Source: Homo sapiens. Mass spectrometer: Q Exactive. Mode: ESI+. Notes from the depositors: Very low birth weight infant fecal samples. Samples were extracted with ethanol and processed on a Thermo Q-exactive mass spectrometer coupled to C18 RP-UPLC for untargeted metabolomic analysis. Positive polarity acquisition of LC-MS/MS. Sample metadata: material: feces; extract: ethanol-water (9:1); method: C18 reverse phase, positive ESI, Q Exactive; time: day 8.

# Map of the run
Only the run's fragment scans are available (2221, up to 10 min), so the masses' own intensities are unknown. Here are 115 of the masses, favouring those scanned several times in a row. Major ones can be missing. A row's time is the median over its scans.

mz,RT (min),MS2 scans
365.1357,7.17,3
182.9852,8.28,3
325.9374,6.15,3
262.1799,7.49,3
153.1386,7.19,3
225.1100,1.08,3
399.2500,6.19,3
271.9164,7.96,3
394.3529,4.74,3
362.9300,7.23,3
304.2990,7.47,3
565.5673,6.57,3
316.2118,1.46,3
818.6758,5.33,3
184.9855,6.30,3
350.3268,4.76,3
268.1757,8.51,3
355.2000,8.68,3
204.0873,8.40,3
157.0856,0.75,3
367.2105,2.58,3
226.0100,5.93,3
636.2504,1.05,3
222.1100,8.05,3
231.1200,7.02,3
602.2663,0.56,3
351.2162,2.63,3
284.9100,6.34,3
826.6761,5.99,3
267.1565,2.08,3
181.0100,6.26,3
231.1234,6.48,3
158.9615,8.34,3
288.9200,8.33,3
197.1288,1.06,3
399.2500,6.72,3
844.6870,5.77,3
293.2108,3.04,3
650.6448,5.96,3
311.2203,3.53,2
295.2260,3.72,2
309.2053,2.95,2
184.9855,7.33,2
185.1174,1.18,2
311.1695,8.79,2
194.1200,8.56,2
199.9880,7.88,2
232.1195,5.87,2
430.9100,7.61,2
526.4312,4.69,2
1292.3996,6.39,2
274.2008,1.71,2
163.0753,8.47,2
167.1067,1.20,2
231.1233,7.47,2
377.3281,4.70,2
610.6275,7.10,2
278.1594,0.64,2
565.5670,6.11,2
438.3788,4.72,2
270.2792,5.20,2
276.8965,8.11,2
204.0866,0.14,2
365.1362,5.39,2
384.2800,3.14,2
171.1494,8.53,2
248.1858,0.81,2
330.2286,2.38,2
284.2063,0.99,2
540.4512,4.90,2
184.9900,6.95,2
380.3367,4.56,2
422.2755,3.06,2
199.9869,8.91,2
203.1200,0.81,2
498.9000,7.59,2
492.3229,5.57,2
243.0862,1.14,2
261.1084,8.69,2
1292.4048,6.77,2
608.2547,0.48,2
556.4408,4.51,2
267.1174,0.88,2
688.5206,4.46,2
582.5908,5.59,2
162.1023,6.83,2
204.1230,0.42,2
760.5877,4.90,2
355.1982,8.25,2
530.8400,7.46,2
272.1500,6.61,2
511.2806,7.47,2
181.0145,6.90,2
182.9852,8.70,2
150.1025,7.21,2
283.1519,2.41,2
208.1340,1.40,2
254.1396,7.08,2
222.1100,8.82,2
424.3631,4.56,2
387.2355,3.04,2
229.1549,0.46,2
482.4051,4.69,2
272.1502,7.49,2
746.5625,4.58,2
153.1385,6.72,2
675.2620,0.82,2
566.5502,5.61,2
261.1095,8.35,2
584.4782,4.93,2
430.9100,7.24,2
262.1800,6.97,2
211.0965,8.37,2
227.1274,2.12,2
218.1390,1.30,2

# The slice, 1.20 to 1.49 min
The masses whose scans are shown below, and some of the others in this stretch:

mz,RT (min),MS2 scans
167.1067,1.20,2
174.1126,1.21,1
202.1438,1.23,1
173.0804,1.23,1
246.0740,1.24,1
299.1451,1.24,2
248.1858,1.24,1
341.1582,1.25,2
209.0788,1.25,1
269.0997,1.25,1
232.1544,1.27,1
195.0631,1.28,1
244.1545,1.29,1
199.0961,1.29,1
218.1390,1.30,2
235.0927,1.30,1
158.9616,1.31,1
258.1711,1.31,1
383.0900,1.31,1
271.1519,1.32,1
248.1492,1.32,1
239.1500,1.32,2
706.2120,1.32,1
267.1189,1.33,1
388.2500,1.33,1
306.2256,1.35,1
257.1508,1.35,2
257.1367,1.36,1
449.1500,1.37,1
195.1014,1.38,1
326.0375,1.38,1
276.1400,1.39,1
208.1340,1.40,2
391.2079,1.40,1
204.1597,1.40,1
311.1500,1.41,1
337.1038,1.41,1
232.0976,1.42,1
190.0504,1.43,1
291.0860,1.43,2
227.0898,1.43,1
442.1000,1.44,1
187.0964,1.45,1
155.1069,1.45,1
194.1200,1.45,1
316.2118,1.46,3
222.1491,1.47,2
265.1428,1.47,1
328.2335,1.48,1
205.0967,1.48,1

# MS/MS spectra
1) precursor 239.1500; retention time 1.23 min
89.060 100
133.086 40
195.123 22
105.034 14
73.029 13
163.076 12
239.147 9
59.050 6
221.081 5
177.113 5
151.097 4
Best ion formula, uncertain: C10H23O6+. May be an in-source fragment.
Annotated peaks: m/z 59.050 C3H7O+ | m/z 73.029 C3H5O2+ | m/z 89.060 C4H9O2+ | m/z 105.034 C7H5O+ | m/z 133.086 C6H13O3+ | m/z 177.113 C8H17O4+ (loss of C2H6O2) | m/z 195.123 C8H19O5+ (loss of C2H4O) | m/z 239.147 precursor

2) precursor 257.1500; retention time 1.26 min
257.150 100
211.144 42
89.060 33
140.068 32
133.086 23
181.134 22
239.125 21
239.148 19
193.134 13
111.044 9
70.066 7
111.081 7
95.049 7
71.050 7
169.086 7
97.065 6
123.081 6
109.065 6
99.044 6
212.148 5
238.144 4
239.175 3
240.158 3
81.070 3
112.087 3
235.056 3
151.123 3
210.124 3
Best ion formula, uncertain: C12H21N2O4+. Likely class: Carboxylic acids and derivatives.
Annotated peaks: m/z 70.066 C4H8N+ | m/z 71.050 C4H7O+ | m/z 81.070 C6H9+ | m/z 89.060 C4H9O2+ | m/z 95.049 C6H7O+ | m/z 97.065 C6H9O+ | m/z 99.044 C5H7O2+ | m/z 109.065 C7H9O+ | m/z 111.044 C6H7O2+ | m/z 111.081 C7H11O+ | m/z 123.081 C8H11O+ | m/z 133.086 C6H13O3+ | m/z 151.123 C9H15N2+ | m/z 169.086 C9H13O3+ (loss of C3H8N2O) | m/z 181.134 C10H17N2O+ (loss of C2H4O3) | m/z 193.134 C11H17N2O+ (loss of CH2O2 + H2O) | m/z 211.144 C11H19N2O2+ (loss of CH2O2) | m/z 257.150 precursor

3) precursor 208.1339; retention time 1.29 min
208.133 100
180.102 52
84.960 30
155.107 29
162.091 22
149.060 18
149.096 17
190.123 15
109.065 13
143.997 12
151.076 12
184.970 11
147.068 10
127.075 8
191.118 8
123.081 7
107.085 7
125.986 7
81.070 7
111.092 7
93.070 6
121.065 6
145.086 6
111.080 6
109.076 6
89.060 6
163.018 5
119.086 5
Best ion formula, uncertain: C12H18NO2+.
Annotated peaks: m/z 81.070 C6H9+ | m/z 93.070 C7H9+ | m/z 107.085 C8H11+ | m/z 109.065 C7H9O+ (loss of C5H9NO) | m/z 111.080 C7H11O+ (loss of C5H7NO) | m/z 119.086 C9H11+ (loss of C3H7NO2) | m/z 121.065 C8H9O+ (loss of C4H9NO) | m/z 123.081 C8H11O+ (loss of C4H7NO) | m/z 127.075 C7H11O2+ (loss of C5H7N) | m/z 147.068 C9H9NO+• | m/z 149.060 C9H9O2+ (loss of C3H9N) | m/z 149.096 C10H13O+ (loss of C2H5NO) | m/z 151.076 C9H11O2+ (loss of C3H7N) | m/z 155.107 C9H15O2+ (loss of C3H3N) | m/z 162.091 C10H12NO+ (loss of C2H6O) | m/z 180.102 C10H14NO2+ (loss of C2H4) | m/z 190.123 C12H16NO+ (loss of H2O) | m/z 208.133 precursor

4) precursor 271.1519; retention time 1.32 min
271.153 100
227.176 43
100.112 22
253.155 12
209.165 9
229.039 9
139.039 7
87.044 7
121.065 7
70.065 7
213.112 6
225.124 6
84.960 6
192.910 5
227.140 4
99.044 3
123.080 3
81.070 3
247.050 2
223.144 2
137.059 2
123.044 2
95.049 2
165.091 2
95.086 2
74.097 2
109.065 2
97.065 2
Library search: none. No formula scored well. By mass alone: 100.112 C6H14N+, 95.086 C7H11+, 87.044 C4H7O2+, 81.070 C6H9+, 74.097 C4H12N+, 70.065 C4H8N+. Commonly read as 70.065 (proline immonium), though other structures fit.

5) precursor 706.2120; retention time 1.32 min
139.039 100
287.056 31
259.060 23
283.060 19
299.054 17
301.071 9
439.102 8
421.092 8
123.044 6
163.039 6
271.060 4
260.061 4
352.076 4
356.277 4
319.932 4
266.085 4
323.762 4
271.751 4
Best ion formula, uncertain: C36H36NO14+.
Annotated peaks: m/z 123.044 C7H7O2+ | m/z 139.039 C7H7O3+ | m/z 163.039 C9H7O3+ | m/z 259.060 C14H11O5+ | m/z 271.060 C15H11O5+ | m/z 283.060 C16H11O5+ | m/z 287.056 C15H11O6+ | m/z 299.054 C16H11O6+ | m/z 301.071 C16H13O6+ | m/z 421.092 C23H17O8+ | m/z 439.102 C23H19O9+

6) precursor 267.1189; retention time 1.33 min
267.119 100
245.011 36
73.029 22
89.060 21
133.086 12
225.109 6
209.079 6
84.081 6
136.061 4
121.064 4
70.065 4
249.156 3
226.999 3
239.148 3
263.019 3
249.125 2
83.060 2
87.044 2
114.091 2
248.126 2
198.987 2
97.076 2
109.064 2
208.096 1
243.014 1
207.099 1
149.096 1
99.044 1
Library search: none. No formula scored well. Precursor loses C2H2O to 225.109. By mass alone: 89.060 C4H9O2+, 83.060 C4H7N2+, 73.029 C3H5O2+, 70.065 C4H8N+. Commonly read as 89.060 (polyethylene glycol unit), though other structures fit.

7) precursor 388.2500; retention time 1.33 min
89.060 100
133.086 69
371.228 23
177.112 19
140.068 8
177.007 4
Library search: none. Ranked ion formulas (unconfirmed): C20H38NO4S+, score 0.19. By mass alone: 89.060 C4H9O2+. Commonly read as 89.060 (polyethylene glycol unit), though other structures fit.

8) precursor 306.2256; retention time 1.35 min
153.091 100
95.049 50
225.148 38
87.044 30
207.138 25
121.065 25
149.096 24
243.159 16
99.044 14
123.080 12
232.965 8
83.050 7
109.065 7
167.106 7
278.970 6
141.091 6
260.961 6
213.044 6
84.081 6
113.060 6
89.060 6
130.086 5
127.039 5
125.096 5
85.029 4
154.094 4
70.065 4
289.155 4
Best ion formula, uncertain: C15H32NO5+.
Annotated peaks: m/z 83.050 C5H7O+ | m/z 85.029 C4H5O2+ | m/z 87.044 C4H7O2+ | m/z 89.060 C4H9O2+ | m/z 95.049 C6H7O+ | m/z 99.044 C5H7O2+ | m/z 109.065 C7H9O+ | m/z 113.060 C6H9O2+ | m/z 121.065 C8H9O+ | m/z 123.080 C8H11O+ | m/z 125.096 C8H13O+ | m/z 127.039 C6H7O3+ | m/z 141.091 C8H13O2+ | m/z 149.096 C10H13O+ | m/z 153.091 C9H13O2+ | m/z 167.106 C10H15O2+ | m/z 207.138 C13H19O2+ | m/z 225.148 C13H21O3+ | m/z 243.159 C13H23O4+

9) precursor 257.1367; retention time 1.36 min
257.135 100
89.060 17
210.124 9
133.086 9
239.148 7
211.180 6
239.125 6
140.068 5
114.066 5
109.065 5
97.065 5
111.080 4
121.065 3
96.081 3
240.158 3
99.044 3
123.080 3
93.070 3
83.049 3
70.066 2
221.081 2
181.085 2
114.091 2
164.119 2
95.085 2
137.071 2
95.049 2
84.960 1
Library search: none. No formula scored well. Precursor loses H2O to 239.125. By mass alone: 96.081 C6H10N+, 95.085 C7H11+, 93.070 C7H9+, 89.060 C4H9O2+, 70.066 C4H8N+. Commonly read as 89.060 (polyethylene glycol unit), though other structures fit.

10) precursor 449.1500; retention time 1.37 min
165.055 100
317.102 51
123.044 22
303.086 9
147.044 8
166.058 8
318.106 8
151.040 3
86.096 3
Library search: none. Ranked ion formulas (unconfirmed): C20H25N4O6S+, score 0.11.

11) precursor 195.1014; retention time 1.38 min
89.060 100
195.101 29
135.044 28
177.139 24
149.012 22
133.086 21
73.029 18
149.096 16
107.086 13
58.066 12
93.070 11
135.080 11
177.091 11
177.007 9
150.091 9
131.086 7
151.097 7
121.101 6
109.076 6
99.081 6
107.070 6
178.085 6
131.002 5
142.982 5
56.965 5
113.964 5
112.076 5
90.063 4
C11H15O3+; most likely C11H14O3 as [M+H]+. No structure assigned.
Annotated peaks: m/z 73.029 C3H5O2+ | m/z 93.070 C7H9+ | m/z 99.081 C6H11O+ (loss of C5H4O2) | m/z 107.070 C4H11O3+ (loss of C7H4) | m/z 107.086 C8H11+ (loss of C3H4O3) | m/z 121.101 C9H13+ (loss of C2H2O3) | m/z 131.086 C10H11+ (loss of CH2O2 + H2O) | m/z 135.044 C8H7O2+ (loss of C3H8O) | m/z 135.080 C9H11O+ (loss of C2H4O2) | m/z 149.096 C10H13O+ (loss of CH2O2) | m/z 177.091 C11H13O2+ (loss of H2O) | m/z 195.101 precursor

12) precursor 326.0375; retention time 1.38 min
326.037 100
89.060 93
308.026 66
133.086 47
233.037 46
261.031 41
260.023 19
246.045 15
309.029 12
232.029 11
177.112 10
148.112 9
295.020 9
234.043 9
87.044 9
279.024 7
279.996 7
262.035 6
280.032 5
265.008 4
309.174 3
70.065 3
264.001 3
Ion formula C11H12N5O3S2+; adduct and structure open.
Annotated peaks: m/z 87.044 C4H7O2+ | m/z 232.029 C9H6N5OS+ (loss of C2H6O2S) | m/z 234.043 C9H8N5OS+ (loss of C2H4O2S) | m/z 246.045 C10H8N5OS+ (loss of CH4O2S) | m/z 260.023 C10H6N5O2S+ | m/z 261.031 C10H7N5O2S+• | m/z 279.996 C9H6N5O2S2+ (loss of C2H6O) | m/z 280.032 C10H10N5OS2+ (loss of CH2O2) | m/z 295.020 C10H9N5O2S2+• | m/z 308.026 C11H10N5O2S2+ (loss of H2O) | m/z 326.037 precursor

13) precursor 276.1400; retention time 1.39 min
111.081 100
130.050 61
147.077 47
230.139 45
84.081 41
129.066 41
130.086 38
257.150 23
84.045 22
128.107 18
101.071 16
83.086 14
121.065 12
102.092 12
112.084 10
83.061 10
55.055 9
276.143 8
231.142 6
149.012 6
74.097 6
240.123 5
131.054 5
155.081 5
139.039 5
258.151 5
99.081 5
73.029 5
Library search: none. No formula scored well. By mass alone: 84.081 C5H10N+, 84.045 C4H6NO+, 83.086 C6H11+, 74.097 C4H12N+, 55.055 C4H7+. Commonly read as 84.081 (lysine or pipecolate immonium), 84.045 (glutamate or glutamine fragment), though other structures fit.

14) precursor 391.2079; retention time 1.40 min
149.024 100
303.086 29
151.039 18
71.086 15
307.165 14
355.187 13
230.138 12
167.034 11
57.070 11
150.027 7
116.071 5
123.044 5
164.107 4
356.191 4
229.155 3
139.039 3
C17H31N2O8+; most likely C17H30N2O8 as [M+H]+. No structure assigned. This scan alone may not settle the call.
Annotated peaks: m/z 57.070 C4H9+ | m/z 71.086 C5H11+ | m/z 116.071 C5H10NO2+ | m/z 123.044 C7H7O2+ | m/z 149.024 C8H5O3+ | m/z 151.039 C8H7O3+ | m/z 167.034 C8H7O4+ | m/z 230.138 C11H20NO4+ | m/z 307.165 C16H23N2O4+ | m/z 355.187 C17H27N2O6+ (loss of 2 H2O)
Possible structures for C17H30N2O8 [M+H]+ (probability): CC(C)CC(NCC(=O)C(O)C(O)C(O)CO)C(=O)N1CCCC1C(=O)O (in silico) 13% | none of these 87%

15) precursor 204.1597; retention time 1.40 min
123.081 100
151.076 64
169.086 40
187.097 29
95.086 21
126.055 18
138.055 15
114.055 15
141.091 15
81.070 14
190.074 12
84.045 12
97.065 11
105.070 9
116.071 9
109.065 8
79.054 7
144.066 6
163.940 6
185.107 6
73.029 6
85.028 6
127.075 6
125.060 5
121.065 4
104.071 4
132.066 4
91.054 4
C10H22NO3+; most likely C10H18O3 as [M+NH4]+. No structure assigned. Much of the strong signal is not assigned to this ion.

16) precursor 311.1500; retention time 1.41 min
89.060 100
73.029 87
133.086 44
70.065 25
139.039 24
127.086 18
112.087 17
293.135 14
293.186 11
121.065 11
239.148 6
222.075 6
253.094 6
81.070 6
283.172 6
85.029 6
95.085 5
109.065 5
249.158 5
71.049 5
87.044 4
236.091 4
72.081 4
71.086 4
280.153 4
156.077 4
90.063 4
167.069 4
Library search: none. No formula scored well. By mass alone: 95.085 C7H11+, 89.060 C4H9O2+, 85.029 C4H5O2+, 81.070 C6H9+, 73.029 C3H5O2+, 70.065 C4H8N+. Commonly read as 89.060 (polyethylene glycol unit), 70.065 (proline immonium), though other structures fit.

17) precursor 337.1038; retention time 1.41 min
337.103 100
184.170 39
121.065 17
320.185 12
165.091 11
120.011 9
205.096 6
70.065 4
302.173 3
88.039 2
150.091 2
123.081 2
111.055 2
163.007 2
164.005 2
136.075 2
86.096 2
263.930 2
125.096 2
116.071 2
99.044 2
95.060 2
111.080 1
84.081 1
Ion formula C18H18NaO5+; adduct and structure open. Another ion of the same compound would help confirm this.

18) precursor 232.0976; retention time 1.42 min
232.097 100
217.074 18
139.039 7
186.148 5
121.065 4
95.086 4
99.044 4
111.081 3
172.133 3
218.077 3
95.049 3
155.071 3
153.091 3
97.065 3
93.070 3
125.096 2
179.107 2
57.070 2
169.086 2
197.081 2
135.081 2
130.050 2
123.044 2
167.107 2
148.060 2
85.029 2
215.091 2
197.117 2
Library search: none. Ranked ion formulas (unconfirmed): C13H14NO3+, score 0.41. By mass alone: 95.086 C7H11+, 93.070 C7H9+, 85.029 C4H5O2+, 57.070 C4H9+.

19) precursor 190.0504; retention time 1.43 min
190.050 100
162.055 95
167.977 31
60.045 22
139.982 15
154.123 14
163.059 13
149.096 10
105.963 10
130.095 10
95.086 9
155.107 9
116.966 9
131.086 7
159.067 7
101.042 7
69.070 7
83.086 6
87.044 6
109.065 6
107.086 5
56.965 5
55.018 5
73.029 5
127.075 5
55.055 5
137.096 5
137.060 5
C10H8NO3+; most likely C10H7NO3 as [M+H]+. No structure assigned.

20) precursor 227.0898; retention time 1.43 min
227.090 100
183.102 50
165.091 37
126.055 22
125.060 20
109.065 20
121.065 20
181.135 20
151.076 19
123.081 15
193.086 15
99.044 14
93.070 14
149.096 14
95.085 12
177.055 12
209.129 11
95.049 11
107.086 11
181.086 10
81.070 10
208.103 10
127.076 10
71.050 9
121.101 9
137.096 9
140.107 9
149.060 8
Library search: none. No formula scored well. By mass alone: 121.101 C9H13+, 107.086 C8H11+, 95.085 C7H11+, 93.070 C7H9+, 81.070 C6H9+, 71.050 C4H7O+.

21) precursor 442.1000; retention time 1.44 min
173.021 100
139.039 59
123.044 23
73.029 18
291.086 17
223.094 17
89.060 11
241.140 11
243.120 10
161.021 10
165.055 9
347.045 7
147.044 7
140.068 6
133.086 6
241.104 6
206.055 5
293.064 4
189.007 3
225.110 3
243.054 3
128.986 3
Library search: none. No formula scored well. By mass alone: 89.060 C4H9O2+, 73.029 C3H5O2+.

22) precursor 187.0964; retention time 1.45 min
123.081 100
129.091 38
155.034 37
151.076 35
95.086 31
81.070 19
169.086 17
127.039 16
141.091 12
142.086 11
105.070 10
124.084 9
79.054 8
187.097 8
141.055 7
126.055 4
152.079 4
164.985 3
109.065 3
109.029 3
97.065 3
C9H15O4+; most likely C9H14O4 as [M+H]+. No structure assigned.
Annotated peaks: m/z 79.054 C6H7+ | m/z 81.070 C6H9+ | m/z 95.086 C7H11+ (loss of C2H4O4) | m/z 105.070 C8H9+ | m/z 123.081 C8H11O+ (loss of CH2O2 + H2O) | m/z 127.039 C6H7O3+ (loss of C3H8O) | m/z 129.091 C7H13O2+ (loss of C2H2O2) | m/z 141.055 C7H9O3+ (loss of C2H6O) | m/z 141.091 C8H13O2+ (loss of CH2O2) | m/z 151.076 C9H11O2+ (loss of 2 H2O) | m/z 169.086 C9H13O3+ (loss of H2O) | m/z 187.097 precursor

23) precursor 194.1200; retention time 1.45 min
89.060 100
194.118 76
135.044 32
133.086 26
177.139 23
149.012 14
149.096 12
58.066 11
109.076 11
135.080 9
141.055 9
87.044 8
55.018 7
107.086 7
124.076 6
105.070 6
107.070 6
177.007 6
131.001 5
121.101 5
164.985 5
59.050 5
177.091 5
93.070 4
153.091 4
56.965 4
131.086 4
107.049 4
C11H16NO2+; most likely C11H15NO2 as [M+H]+. No structure assigned.
Annotated peaks: m/z 55.018 C3H3O+ | m/z 58.066 C3H8N+ | m/z 59.050 C3H7O+ | m/z 87.044 C4H7O2+ | m/z 93.070 C7H9+ | m/z 105.070 C8H9+ (loss of C3H7NO2) | m/z 107.086 C8H11+ (loss of C3H5NO2) | m/z 121.101 C9H13+ (loss of C2H3NO2) | m/z 124.076 C7H10NO+ (loss of C4H6O) | m/z 135.044 C8H7O2+ (loss of C3H9N) | m/z 135.080 C9H11O+ (loss of C2H5NO) | m/z 149.096 C10H13O+ (loss of CH3NO) | m/z 153.091 C9H13O2+ (loss of C2H3N) | m/z 177.091 C11H13O2+ (loss of NH3) | m/z 194.118 precursor

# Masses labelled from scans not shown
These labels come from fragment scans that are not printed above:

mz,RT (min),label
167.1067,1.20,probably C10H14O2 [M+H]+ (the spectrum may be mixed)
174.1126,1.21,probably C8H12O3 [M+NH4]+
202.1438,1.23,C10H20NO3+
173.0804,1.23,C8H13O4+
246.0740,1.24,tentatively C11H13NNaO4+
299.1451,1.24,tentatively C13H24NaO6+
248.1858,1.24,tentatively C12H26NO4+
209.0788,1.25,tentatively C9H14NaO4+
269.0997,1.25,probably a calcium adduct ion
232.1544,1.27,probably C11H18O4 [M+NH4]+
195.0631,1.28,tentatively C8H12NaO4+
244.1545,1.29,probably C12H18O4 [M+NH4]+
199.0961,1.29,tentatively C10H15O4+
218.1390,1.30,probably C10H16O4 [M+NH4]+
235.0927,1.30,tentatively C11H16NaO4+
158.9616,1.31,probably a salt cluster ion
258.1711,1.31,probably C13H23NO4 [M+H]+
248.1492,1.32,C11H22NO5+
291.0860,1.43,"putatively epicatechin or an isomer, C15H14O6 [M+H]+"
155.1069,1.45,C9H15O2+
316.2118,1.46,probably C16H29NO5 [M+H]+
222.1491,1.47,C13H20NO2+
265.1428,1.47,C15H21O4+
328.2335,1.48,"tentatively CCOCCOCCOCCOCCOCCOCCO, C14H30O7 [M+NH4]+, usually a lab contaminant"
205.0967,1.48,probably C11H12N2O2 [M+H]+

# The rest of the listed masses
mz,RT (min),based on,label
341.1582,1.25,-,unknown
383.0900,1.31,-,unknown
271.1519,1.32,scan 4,unknown
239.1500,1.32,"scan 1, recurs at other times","tentatively C10H23O6+ (perhaps background, or a peak's tail)"
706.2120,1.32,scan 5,tentatively C36H36NO14+
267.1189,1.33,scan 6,unknown
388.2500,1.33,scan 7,unknown
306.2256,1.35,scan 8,tentatively C15H32NO5+
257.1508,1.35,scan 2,tentatively C12H21N2O4+
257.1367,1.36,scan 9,unknown
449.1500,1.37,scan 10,unknown
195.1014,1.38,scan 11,probably C11H14O3 [M+H]+
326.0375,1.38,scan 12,C11H12N5O3S2+
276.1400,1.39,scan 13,unknown
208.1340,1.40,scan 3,tentatively C12H18NO2+
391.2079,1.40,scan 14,probably C17H30N2O8 [M+H]+
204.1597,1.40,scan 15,probably C10H18O3 [M+NH4]+ (the spectrum may be mixed)
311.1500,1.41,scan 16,unknown
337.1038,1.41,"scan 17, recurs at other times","probably C18H18NaO5+ (perhaps background, or a peak's tail)"
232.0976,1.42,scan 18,unknown
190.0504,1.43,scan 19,probably C10H7NO3 [M+H]+
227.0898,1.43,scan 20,unknown
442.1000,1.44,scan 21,unknown
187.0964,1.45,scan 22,probably C9H14O4 [M+H]+
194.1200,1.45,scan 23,probably C11H15NO2 [M+H]+